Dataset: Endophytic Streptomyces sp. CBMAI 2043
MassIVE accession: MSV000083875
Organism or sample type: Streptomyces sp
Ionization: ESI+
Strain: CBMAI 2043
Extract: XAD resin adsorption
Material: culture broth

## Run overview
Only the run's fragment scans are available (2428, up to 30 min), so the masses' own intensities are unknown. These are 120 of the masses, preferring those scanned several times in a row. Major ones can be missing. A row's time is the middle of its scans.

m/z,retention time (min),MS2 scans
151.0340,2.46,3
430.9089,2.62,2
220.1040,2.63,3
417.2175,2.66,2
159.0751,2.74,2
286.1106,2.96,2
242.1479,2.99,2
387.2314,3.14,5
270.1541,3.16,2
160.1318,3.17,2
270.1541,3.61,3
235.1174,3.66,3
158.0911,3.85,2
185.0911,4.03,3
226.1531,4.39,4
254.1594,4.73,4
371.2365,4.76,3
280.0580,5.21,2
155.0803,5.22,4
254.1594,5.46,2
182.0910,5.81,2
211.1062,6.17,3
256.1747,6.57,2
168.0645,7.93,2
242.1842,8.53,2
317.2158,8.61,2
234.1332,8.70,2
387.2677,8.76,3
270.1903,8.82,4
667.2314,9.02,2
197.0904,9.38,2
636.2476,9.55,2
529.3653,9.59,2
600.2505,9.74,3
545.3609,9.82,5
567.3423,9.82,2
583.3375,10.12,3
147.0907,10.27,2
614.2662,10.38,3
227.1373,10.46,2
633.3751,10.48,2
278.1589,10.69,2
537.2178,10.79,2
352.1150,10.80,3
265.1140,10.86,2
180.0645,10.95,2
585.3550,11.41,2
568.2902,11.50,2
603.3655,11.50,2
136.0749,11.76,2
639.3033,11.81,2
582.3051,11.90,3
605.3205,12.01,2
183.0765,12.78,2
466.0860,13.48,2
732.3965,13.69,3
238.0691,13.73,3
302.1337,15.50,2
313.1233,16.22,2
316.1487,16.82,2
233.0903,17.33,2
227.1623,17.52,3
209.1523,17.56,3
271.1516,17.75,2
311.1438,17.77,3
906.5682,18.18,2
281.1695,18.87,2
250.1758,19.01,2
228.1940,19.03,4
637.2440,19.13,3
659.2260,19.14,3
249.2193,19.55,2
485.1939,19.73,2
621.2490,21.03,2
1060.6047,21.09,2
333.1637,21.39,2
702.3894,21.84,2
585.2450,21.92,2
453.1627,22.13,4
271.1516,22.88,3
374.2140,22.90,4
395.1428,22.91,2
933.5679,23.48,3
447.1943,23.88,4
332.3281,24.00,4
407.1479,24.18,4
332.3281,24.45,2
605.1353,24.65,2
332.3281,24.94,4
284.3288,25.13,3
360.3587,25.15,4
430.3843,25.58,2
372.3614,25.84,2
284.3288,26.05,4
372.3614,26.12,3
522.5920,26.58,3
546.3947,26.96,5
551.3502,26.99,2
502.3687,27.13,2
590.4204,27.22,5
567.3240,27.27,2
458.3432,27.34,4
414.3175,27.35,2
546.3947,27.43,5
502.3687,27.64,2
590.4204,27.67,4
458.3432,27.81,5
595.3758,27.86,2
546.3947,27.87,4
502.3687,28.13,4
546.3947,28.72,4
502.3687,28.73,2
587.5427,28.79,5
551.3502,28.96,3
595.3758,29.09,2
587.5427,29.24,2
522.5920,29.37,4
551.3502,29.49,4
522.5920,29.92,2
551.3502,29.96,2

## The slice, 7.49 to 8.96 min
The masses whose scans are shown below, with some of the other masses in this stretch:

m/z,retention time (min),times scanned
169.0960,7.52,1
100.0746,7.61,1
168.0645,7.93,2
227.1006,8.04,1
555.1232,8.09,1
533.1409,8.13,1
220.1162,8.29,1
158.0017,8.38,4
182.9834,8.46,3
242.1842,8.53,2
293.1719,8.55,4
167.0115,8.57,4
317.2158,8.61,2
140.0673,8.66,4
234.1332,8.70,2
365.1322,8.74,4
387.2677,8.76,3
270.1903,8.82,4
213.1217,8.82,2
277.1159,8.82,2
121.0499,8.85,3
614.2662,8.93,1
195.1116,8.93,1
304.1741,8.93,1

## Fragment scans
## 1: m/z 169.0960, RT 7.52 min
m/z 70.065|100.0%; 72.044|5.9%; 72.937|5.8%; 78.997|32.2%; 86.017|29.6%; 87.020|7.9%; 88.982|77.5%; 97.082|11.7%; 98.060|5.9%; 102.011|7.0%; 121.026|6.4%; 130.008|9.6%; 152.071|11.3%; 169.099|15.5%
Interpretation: Likely formula C8H12N2O2 ([M+H]+, ion C8H13N2O2+). Some main peaks are unassigned, so the spectrum may be mixed.

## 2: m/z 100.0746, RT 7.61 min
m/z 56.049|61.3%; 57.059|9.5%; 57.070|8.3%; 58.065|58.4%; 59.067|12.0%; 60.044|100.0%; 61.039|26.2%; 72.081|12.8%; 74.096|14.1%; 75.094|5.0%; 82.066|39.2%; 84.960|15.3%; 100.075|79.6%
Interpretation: Composition C5H10NO+; not identified further. (p = 0.99).
Peak formulas, by exact mass: 56.049 C3H6N+; 57.070 C4H9+; 58.065 C3H8N+; 60.044 C2H6NO+; 72.081 C4H10N+; 82.066 C5H8N+; 100.075 precursor

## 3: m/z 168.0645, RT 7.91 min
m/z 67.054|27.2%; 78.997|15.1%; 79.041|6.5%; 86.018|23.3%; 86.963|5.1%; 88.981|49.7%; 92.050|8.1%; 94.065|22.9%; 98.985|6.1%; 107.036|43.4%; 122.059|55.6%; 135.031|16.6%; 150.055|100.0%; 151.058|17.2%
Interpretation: Likely formula C8H9NO3 ([M+H]+, ion C8H10NO3+). (p = 0.99). Class: Benzene and substituted derivatives.
Possible structures for C8H9NO3 [M+H]+ (probability): 2-Amino-3-methoxybenzoic acid, COc1cccc(C(=O)O)c1N, p=0.23; none of these, p=0.77
Peak formulas, by exact mass: 67.054 C5H7+; 92.050 C6H6N+; 94.065 C6H8N+; 107.036 C6H5NO+•; 150.055 C8H8NO2+

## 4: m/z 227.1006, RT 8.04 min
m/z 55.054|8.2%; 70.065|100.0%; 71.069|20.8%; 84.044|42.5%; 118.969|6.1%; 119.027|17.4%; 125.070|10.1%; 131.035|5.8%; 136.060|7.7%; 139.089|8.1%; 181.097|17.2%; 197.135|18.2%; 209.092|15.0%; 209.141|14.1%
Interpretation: Composition C10H15N2O4+; not identified further. (p = 1.00). Class: Carboxylic acids and derivatives.
Peak formulas, by exact mass: 55.054 C4H7+; 70.065 C4H8N+; 84.044 C4H6NO+; 125.070 C6H9N2O+; 136.060 C4H10NO4+; 181.097 C9H13N2O2+; 209.092 C10H13N2O3+

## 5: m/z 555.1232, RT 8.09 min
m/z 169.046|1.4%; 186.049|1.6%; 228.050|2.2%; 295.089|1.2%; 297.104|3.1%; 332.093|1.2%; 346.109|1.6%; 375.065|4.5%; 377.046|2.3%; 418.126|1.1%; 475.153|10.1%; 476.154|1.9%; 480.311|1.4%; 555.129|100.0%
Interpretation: Likely formula C18H32N2O12S2 ([M+Na]+, ion C18H32N2NaO12S2+). (p = 0.79) Class: Organooxygen compounds. Another ion of the same compound would help confirm this.

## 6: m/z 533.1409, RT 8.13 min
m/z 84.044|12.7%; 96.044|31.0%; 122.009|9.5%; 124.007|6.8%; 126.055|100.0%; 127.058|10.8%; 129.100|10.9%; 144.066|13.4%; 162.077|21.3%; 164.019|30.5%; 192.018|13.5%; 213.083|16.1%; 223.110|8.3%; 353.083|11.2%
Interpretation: Appears at about the same time as scan 5, and together they fit one molecule, C18H32N2O12S2, as [M+Na]+ there and [M+H]+ here. So this ion is probably C18H33N2O12S2+.
Possible structures for C18H32N2O12S2 [M+H]+ (probability): CSSCC(NC(C)=O)C(=O)NC1C(OC2C(O)C(O)C(O)C(O)C2O)OC(CO)C(O)C1O (in silico), p=0.19; none of these, p=0.81
Peak formulas, by exact mass: 84.044 C4H6NO+; 96.044 C5H6NO+; 124.007 C2H6NO3S+; 126.055 C6H8NO2+; 144.066 C6H10NO3+; 162.077 C6H12NO4+; 223.110 C8H19N2O3S+; 353.083 C12H21N2O6S2+

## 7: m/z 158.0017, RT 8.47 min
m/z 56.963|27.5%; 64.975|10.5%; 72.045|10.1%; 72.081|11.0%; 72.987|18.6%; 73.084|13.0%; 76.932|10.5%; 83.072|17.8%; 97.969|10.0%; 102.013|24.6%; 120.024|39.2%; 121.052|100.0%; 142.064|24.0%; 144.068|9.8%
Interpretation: Formula: undetermined. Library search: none.

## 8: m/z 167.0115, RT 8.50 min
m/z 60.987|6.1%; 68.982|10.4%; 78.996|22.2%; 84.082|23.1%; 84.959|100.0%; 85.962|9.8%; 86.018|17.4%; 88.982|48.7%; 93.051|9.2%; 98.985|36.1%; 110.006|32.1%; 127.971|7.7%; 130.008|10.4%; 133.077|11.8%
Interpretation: Likely inorganic or metal-containing ion. (p = 0.80)

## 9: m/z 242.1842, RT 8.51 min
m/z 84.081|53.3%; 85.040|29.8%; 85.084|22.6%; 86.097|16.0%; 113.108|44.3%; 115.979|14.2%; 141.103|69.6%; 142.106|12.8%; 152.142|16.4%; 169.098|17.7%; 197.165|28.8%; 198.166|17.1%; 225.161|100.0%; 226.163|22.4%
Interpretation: Likely formula C12H23N3O2 ([M+H]+, ion C12H24N3O2+). (p = 0.71).
Possible structures for C12H23N3O2 [M+H]+ (probability): 3-(4-aminobutyl)-6-(2-methylpropyl)piperazine-2,5-dione, CC(C)CC1NC(=O)C(CCCCN)NC1=O, p=0.40; 3-(4-aminobutyl)-6-[(2S)-butan-2-yl]piperazine-2,5-dione, CCC(C)C1NC(=O)C(CCCCN)NC1=O (in silico), p=0.10; none of these, p=0.50
Peak formulas, by exact mass: 84.081 C5H10N+; 85.040 C3H5N2O+; 86.097 C5H12N+; 113.108 C6H13N2+; 141.103 C7H13N2O+; 169.098 C8H13N2O2+; 197.165 C11H21N2O+; 225.161 C12H21N2O2+

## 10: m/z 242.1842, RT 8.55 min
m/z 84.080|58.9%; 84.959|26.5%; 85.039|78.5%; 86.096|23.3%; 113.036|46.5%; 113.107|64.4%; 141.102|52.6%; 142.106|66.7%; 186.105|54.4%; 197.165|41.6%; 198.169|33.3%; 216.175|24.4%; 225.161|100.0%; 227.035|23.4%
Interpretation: Likely formula C12H23N3O2 ([M+H]+, ion C12H24N3O2+).

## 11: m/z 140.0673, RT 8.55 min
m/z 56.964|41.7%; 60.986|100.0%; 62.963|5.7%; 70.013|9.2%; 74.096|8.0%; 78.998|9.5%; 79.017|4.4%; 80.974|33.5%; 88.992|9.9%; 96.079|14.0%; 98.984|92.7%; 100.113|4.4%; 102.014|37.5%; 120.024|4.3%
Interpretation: Mass differences fit CO2 to 96.079. Formula: undetermined. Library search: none.

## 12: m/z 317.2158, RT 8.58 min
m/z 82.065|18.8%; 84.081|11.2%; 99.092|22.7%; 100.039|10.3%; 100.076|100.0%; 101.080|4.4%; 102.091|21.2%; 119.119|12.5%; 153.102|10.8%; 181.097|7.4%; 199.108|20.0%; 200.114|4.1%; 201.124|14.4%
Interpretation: Likely formula C14H28N4O4 ([M+H]+, ion C14H29N4O4+). (p = 0.86).
Possible structures for C14H28N4O4 [M+H]+ (probability): NCCCCCN(O)C(=O)CCC(=O)NCCCCC=NO (in silico), p=0.22; none of these, p=0.78
Peak formulas, by exact mass: 82.065 C5H8N+; 84.081 C5H10N+; 99.092 C5H11N2+; 100.039 C4H6NO2+; 100.076 C5H10NO+; 102.091 C5H12NO+; 119.119 C5H15N2O+; 153.102 C8H13N2O+; 199.108 C9H15N2O3+; 201.124 C9H17N2O3+

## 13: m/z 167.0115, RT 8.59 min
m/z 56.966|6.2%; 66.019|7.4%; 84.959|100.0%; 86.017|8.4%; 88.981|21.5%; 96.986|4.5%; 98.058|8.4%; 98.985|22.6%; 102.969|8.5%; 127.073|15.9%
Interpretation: Likely inorganic or metal-containing ion. (p = 0.65)

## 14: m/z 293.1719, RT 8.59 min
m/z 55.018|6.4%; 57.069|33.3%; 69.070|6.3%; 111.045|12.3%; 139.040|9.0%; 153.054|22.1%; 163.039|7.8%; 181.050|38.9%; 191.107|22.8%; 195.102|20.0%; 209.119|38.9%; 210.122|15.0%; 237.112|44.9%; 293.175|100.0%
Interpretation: Mass differences fit C4H8 to 237.112. Fragments with one fitting formula: 111.045 C6H7O2+, 69.070 C5H9+, 55.018 C3H3O+. Formula: undetermined. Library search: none.

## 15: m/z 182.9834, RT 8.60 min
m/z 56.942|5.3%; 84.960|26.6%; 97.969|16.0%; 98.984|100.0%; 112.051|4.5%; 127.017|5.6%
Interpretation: Likely inorganic or metal-containing ion. (p = 0.80)

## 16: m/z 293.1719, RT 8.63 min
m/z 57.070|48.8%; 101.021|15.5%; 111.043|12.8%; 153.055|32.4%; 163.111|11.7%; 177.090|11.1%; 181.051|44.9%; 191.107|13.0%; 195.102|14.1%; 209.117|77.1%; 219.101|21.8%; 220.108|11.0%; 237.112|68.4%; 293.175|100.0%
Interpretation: Mass differences fit C4H8 to 237.112. Tentative formulas, best first: C17H25O4+, score 0.73. Top candidate: [M+H]+ of C17H24O4. Under C17H25O4+: peaks explained: 237.112 C13H17O4+, 219.101 C13H15O3+, 209.117 C12H17O3+, 195.102 C11H15O3+, 191.107 C12H15O2+, 181.051 C9H9O4+, 163.111 C11H15O+, 153.055 C8H9O3+, 111.043 C6H7O2+, 57.070 C4H9+. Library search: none.

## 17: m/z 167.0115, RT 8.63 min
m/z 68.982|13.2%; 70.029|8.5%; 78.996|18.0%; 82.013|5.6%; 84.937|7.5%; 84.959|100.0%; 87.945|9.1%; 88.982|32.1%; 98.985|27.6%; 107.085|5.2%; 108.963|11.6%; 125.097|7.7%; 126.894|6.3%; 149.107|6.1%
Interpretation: Likely inorganic or metal-containing ion. This scan alone may not settle the call. (p = 0.78)

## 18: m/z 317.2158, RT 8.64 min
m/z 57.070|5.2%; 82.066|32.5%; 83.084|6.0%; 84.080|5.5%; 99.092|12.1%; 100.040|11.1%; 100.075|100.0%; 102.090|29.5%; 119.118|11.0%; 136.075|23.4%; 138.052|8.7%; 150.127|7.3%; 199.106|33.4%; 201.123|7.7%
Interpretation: Likely formula C14H28N4O4 ([M+H]+, ion C14H29N4O4+). This scan alone may not settle the call. (p = 0.82).
Possible structures for C14H28N4O4 [M+H]+ (probability): NCCCCCN(O)C(=O)CCC(=O)NCCCCC=NO (in silico), p=0.18; none of these, p=0.82
Peak formulas, by exact mass: 57.070 C4H9+; 82.066 C5H8N+; 99.092 C5H11N2+; 100.040 C4H6NO2+; 100.075 C5H10NO+; 119.118 C5H15N2O+; 136.075 C8H10NO+; 150.127 C10H16N+; 201.123 C9H17N2O3+

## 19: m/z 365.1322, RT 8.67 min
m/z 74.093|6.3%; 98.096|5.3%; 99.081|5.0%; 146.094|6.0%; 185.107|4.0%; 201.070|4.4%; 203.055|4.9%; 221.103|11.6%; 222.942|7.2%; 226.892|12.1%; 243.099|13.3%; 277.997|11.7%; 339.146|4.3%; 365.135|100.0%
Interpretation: Best ion formula, uncertain: C20H22NaO5+. This scan alone may not settle the call.

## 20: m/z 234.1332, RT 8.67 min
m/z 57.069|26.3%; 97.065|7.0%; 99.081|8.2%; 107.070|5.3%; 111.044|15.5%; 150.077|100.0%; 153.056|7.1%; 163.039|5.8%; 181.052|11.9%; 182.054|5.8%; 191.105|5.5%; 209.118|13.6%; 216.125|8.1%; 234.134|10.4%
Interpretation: Likely formula C11H15N5O ([M+H]+, ion C11H16N5O+). (p = 0.83).
Possible structures for C11H15N5O [M+H]+ (probability): 2-methyl-4-[(2-methyl-7H-purin-6-yl)amino]but-2-en-1-ol, CC(=CCNc1nc(C)nc2nc[nH]c12)CO, p=0.04; 2-methyl-4-[(9-methylpurin-6-yl)amino]but-2-en-1-ol, CC(=CCNc1ncnc2c1ncn2C)CO, p=0.04; 2-methyl-4-[(7-methylpurin-6-yl)amino]but-2-en-1-ol, CC(=CCNc1ncnc2ncn(C)c12)CO, p=0.03; none of these, p=0.89
Peak formulas, by exact mass: 57.069 C4H9+; 97.065 C6H9O+; 99.081 C6H11O+; 150.077 C6H8N5+; 216.125 C11H14N5+; 234.134 precursor

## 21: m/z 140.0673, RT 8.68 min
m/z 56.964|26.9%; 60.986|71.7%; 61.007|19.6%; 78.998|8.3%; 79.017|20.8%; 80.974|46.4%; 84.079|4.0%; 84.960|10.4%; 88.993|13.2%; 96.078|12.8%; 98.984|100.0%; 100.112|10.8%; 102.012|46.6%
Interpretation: Mass differences fit CO2 to 96.078. Formula: undetermined. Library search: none.

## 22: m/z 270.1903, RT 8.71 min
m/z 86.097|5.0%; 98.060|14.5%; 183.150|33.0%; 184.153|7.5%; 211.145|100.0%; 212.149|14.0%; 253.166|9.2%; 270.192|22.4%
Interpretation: Composition C12H24N5O2+; not identified further. (p = 1.00). Class: Carboxylic acids and derivatives.
Peak formulas, by exact mass: 86.097 C5H12N+; 98.060 C5H8NO+; 183.150 C10H19N2O+; 211.145 C11H19N2O2+; 253.166 C12H21N4O2+; 270.192 precursor

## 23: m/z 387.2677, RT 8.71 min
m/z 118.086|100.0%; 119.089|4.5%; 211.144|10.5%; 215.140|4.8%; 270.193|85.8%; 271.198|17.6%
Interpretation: Best ion formula, uncertain: C17H35N6O4+. (p = 0.64).
Peak formulas, by exact mass: 118.086 C5H12NO2+; 211.144 C11H19N2O2+; 270.193 C12H24N5O2+

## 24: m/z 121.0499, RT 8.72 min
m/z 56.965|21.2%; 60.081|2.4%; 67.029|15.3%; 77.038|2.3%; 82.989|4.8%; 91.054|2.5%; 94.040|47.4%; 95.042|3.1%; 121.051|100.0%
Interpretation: Likely formula C5H4N4 ([M+H]+, ion C5H5N4+). The call may need more than this one scan. (p = 0.70).
Possible structures for C5H4N4 [M+H]+ (probability): Purine, c1ncc2nc[nH]c2n1, p=0.51; none of these, p=0.49
Peak formulas, by exact mass: 67.029 C3H3N2+; 94.040 C4H4N3+; 121.051 precursor

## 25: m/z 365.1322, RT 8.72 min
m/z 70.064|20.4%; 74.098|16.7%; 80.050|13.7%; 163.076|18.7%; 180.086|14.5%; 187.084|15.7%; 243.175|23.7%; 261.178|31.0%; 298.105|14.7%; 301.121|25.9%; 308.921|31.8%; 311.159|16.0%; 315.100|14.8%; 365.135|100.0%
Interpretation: Mass differences fit CH2O2 + H2O to 301.121. Fragments with one fitting formula: 80.050 C5H6N+. Formula: undetermined. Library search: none.

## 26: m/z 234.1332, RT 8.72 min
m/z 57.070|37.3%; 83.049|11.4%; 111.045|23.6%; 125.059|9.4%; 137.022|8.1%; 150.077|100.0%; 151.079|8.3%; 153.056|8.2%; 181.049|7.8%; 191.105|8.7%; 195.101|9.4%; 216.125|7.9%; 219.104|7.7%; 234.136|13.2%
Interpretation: Best ion formula, uncertain: C11H16N5O+. (p = 0.58).
Peak formulas, by exact mass: 57.070 C4H9+; 83.049 C5H7O+; 150.077 C6H8N5+; 216.125 C11H14N5+; 234.136 precursor

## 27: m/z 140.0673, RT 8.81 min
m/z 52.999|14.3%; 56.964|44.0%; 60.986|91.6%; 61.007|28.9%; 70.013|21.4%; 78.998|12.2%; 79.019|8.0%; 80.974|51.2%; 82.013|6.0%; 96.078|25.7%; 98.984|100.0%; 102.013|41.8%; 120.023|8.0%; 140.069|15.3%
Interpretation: Best ion formula, uncertain: C5H11NNaO2+. The call may need more than this one scan. Some main peaks are unassigned, so the spectrum may be mixed.

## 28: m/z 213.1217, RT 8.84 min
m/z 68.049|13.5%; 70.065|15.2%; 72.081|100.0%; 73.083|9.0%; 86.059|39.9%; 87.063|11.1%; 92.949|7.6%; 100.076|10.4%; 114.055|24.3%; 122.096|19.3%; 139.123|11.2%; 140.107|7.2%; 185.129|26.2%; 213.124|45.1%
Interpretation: Likely formula C10H16N2O3 ([M+H]+, ion C10H17N2O3+). (p = 0.91). Class: Carboxylic acids and derivatives.
Possible structures for C10H16N2O3 [M+H]+ (probability): CC(C)C1NC(=O)C2CC(O)CN2C1=O, p=0.24; CC(C)C1NC(=O)C2C(O)CCN2C1=O, p=0.09; CC(C)C1N=C(O)C2CCC(O)N2C1=O (in silico), p=0.05; none of these, p=0.62
Peak formulas, by exact mass: 68.049 C4H6N+; 70.065 C4H8N+; 72.081 C4H10N+; 86.059 C4H8NO+; 100.076 C5H10NO+; 114.055 C5H8NO2+; 122.096 C8H12N+; 139.123 C8H15N2+; 140.107 C8H14NO+; 185.129 C9H17N2O2+; 213.124 precursor

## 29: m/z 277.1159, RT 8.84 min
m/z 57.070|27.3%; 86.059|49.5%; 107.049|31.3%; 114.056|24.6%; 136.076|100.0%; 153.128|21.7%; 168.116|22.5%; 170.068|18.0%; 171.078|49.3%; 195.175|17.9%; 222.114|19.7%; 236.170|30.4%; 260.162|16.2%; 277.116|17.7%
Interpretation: Likely formula C14H16N2O4 ([M+H]+, ion C14H17N2O4+). (p = 0.83). Class: Carboxylic acids and derivatives.
Possible structures (probability): cyclo(3-Hydroxy-Pro-Tyr), O=C1NC(Cc2ccc(O)cc2)C(=O)N2CC(O)CC12 as [M+H]+, p=0.38; YHP dipeptide, NC(Cc1ccc(O)cc1)C(=O)N1CC(O)CC1C(=O)O as [M+H-H2O]+, p=0.04; none of these, p=0.58
Peak formulas, by exact mass: 57.070 C4H9+; 86.059 C4H8NO+; 107.049 C7H7O+; 114.056 C5H8NO2+; 136.076 C8H10NO+; 170.068 C7H10N2O3+•; 277.116 precursor

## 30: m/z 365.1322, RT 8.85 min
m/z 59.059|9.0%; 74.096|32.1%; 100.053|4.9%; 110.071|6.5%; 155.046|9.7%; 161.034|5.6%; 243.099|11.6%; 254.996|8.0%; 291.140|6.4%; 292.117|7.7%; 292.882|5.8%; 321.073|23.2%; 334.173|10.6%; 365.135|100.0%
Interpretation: Best ion formula, uncertain: C20H22NaO5+.

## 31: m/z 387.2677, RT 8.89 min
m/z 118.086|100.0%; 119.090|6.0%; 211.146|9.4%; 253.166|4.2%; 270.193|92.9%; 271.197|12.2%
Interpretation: Best ion formula, uncertain: C17H35N6O4+. (p = 0.64).
Peak formulas, by exact mass: 118.086 C5H12NO2+; 253.166 C12H21N4O2+; 270.193 C12H24N5O2+

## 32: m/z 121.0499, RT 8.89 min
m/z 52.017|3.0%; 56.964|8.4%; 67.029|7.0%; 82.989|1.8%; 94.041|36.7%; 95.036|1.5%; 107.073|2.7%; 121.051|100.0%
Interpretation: Tentatively Purine, c1ncc2nc[nH]c2n1 (C5H4N4, [M+H]+). (p = 0.69).
Possible structures for C5H4N4 [M+H]+ (probability): Purine, c1ncc2nc[nH]c2n1, p=0.69; 2,4,7,8-tetrazabicyclo[4.2.1]nona-1(8),2,4,6(9)-tetraene, C1=NC=Nc2cc1[nH]n2, p=0.03; none of these, p=0.28
Peak formulas, by exact mass: 67.029 C3H3N2+; 94.041 C4H4N3+; 121.051 precursor

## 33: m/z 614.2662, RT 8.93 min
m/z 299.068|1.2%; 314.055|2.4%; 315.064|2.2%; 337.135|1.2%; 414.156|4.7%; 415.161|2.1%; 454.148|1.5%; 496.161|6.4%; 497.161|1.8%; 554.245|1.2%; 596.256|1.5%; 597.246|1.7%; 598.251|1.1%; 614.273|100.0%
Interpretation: Mass differences fit NH3 to 597.246. Tentative formulas, best first: C31H40N3O10+, score 0.22. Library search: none.

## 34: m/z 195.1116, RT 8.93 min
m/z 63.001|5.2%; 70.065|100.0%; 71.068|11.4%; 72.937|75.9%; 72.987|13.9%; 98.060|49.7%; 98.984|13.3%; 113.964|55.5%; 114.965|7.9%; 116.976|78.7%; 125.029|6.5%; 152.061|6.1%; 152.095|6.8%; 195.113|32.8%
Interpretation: Best ion formula, uncertain: C10H15N2O2+. Some main peaks are unassigned, so the spectrum may be mixed.

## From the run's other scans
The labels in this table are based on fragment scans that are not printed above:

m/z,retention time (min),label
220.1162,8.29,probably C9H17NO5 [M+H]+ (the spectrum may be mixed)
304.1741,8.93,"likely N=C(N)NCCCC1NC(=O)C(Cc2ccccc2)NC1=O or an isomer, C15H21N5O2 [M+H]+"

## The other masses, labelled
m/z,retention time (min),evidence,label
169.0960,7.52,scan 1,probably C8H12N2O2 [M+H]+ (the spectrum may be mixed)
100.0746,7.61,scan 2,C5H10NO+
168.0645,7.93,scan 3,probably C8H9NO3 [M+H]+
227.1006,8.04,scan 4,C10H15N2O4+
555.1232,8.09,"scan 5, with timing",probably [M+Na]+ of the molecule that gives 533.1409 (C18H32N2O12S2)
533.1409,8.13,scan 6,probably C18H32N2O12S2 [M+H]+
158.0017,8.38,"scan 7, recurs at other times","not assigned (perhaps background, or a peak's tail)"
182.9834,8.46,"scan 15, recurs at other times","probably an inorganic or metal-containing ion (perhaps background, or a peak's tail)"
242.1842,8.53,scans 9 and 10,probably C12H23N3O2 [M+H]+
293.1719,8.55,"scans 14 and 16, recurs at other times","not assigned (perhaps background, or a peak's tail)"
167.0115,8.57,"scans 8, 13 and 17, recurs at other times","probably an inorganic or metal-containing ion (perhaps background, or a peak's tail)"
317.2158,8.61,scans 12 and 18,probably C14H28N4O4 [M+H]+
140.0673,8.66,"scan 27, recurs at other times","tentatively C5H11NNaO2+ (the spectrum may be mixed) (perhaps background, or a peak's tail)"
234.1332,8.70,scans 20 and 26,probably C11H15N5O [M+H]+
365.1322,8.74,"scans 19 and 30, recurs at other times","tentatively C20H22NaO5+ (perhaps background, or a peak's tail)"
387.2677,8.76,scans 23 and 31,tentatively C17H35N6O4+
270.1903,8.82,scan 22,C12H24N5O2+
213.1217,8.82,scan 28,probably C10H16N2O3 [M+H]+
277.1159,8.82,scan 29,probably C14H16N2O4 [M+H]+
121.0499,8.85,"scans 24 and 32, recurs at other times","tentatively Purine, C5H4N4 [M+H]+ (perhaps background, or a peak's tail)"
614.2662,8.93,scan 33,not assigned
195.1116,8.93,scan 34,tentatively C10H15N2O2+ (the spectrum may be mixed)

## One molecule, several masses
- At 8.13 min, 2 masses probably come from one molecule, C18H32N2O12S2: 533.1409 [M+H]+ and 555.1232 [M+Na]+.